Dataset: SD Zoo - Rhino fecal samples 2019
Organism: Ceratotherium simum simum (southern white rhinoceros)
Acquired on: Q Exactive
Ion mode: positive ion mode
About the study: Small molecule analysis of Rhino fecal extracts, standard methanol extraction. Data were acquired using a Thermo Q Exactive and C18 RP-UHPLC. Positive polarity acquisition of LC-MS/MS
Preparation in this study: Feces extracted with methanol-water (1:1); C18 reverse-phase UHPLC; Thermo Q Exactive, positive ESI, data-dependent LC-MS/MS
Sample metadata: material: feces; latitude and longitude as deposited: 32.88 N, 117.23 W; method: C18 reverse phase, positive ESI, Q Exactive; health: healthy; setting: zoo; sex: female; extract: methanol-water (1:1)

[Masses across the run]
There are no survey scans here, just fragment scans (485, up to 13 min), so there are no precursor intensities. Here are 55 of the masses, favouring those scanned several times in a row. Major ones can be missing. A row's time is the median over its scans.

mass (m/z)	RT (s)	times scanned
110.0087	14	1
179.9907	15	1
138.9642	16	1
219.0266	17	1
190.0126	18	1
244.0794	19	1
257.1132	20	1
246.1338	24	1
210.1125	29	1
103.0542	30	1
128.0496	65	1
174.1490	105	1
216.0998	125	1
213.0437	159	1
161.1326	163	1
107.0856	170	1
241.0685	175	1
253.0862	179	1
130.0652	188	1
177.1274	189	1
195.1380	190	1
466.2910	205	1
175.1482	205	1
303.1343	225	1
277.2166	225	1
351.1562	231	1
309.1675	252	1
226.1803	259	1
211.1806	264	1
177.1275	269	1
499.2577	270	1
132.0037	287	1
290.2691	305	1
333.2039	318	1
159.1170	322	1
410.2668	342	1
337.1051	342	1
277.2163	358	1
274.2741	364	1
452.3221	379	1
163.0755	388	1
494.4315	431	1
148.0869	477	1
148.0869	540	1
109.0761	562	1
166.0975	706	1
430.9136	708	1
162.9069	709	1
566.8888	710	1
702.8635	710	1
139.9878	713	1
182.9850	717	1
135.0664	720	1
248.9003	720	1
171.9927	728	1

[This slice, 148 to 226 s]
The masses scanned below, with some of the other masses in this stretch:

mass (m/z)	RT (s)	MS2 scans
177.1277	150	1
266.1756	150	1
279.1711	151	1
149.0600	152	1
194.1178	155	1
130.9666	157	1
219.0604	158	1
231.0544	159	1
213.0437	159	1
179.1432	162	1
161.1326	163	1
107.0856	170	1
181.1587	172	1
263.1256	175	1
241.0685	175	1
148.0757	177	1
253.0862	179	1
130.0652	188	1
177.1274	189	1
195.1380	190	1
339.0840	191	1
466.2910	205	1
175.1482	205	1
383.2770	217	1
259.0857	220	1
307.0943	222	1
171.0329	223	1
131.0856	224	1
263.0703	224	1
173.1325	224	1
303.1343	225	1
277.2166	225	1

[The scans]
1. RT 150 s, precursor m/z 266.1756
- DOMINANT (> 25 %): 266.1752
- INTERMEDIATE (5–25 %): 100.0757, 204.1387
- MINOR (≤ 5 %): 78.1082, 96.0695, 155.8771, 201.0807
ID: Likely formula C15H23NO3 ([M+H]+, ion C15H24NO3+). This scan alone may not settle the call.
Annotated peaks:
266.1752 = C15H24NO3+ (precursor)
204.1387 = C13H18NO+
100.0757 = C5H10NO+

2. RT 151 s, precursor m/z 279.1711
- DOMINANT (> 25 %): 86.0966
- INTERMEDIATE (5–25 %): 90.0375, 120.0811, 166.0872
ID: Tentatively H-Leu-Phe-OH, CC(C)CC(N)C(=O)NC(Cc1ccccc1)C(=O)O or a related isomer (C15H22N2O3, [M+H]+). Likely class: Carboxylic acids and derivatives.
Annotated peaks:
166.0872 = C9H12NO2+
120.0811 = C8H10N+
86.0966 = C5H12N+

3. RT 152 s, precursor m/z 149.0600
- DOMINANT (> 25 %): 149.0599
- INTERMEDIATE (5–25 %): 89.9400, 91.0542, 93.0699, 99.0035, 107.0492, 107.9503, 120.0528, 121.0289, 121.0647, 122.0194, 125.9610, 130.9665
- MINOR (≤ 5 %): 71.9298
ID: Composition C9H9O2+; not identified further.

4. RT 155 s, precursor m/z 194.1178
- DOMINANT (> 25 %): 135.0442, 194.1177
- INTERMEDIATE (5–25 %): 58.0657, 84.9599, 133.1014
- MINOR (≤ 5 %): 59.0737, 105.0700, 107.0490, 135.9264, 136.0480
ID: [M]+ of C11H16NO2; best candidate, uncertain: (4-carboxyphenyl)methyl-trimethylazanium, C[N+](C)(C)Cc1ccc(C(=O)O)cc1.
Annotated peaks:
194.1177 = C11H16NO2+ (precursor)
135.0442 = C8H7O2+
133.1014 = C10H13+
107.0490 = C7H7O+
58.0657 = C3H8N+
Candidates for C11H16NO2 [M]+, with the chance of each:
(4-carboxyphenyl)methyl-trimethylazanium, C[N+](C)(C)Cc1ccc(C(=O)O)cc1, p=0.56
(3-carboxyphenyl)methyl-trimethylazanium, C[N+](C)(C)Cc1cccc(C(=O)O)c1, p=0.06
something else, p=0.38

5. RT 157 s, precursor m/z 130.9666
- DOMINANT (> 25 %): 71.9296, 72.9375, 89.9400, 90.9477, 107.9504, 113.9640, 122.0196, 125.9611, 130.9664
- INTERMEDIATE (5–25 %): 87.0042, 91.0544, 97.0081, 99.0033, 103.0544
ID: Probably not a sample metabolite as such: iron adduct ion, FeC2H5NO2+.

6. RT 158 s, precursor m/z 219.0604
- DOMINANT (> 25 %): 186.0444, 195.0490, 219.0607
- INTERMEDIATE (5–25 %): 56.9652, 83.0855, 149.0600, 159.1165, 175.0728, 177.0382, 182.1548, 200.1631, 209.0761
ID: Formula: undetermined. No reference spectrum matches.

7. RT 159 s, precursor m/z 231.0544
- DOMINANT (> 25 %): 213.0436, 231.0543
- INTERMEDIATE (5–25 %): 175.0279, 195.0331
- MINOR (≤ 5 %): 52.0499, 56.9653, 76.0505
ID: Likely metal adduct ion.

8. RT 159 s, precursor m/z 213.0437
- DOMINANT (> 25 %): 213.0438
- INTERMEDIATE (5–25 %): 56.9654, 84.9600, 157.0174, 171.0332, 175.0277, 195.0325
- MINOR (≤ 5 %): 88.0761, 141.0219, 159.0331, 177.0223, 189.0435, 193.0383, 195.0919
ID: Probably not a sample metabolite as such: calcium adduct ion, CaC8H13O4+.

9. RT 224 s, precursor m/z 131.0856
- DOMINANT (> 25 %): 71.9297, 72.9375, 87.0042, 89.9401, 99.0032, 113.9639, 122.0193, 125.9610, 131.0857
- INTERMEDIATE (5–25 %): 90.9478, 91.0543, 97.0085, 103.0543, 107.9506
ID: Losses from the precursor: C2H4 to 103.0543. Low-mass fragments fit 103.0543 C8H7+, 91.0543 C7H7+. Formula: undetermined. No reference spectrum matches.

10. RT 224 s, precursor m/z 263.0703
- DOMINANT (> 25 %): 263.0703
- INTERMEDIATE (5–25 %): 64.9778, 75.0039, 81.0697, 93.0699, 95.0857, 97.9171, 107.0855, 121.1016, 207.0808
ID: Best ion formula, uncertain: C17H11O3+. This scan alone may not settle the call.

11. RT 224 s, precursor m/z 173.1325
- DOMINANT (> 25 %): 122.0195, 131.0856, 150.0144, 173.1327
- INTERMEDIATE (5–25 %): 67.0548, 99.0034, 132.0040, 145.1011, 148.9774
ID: Composition C13H17+; not identified further. Some main peaks are unassigned, so the spectrum may be mixed.

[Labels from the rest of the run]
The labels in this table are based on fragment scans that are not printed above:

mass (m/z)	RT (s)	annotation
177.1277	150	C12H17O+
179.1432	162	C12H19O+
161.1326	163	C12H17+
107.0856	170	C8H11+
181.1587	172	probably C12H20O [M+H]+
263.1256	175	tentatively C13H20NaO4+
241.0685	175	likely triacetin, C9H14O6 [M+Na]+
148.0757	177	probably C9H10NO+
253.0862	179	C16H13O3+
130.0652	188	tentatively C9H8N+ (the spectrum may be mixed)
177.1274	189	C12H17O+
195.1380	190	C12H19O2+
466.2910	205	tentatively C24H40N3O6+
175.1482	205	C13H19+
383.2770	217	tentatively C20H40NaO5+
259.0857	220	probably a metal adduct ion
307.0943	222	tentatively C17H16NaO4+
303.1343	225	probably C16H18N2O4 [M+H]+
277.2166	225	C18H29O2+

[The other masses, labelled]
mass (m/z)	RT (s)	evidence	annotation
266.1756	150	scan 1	probably C15H23NO3 [M+H]+
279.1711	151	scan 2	tentatively H-Leu-Phe-OH or an isomer, C15H22N2O3 [M+H]+
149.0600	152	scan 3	probably C9H9O2+
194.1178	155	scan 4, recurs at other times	tentatively (4-carboxyphenyl)methyl-trimethylazanium, C11H16NO2 [M]+, usually a lab contaminant (perhaps background, or a peak's tail)
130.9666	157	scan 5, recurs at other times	probably an iron adduct ion (perhaps background, or a peak's tail)
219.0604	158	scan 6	unlabelled
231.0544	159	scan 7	probably a metal adduct ion
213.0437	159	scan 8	probably a calcium adduct ion
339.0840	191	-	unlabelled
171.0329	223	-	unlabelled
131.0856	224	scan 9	unlabelled
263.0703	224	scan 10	tentatively C17H11O3+
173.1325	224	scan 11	probably C13H17+ (the spectrum may be mixed)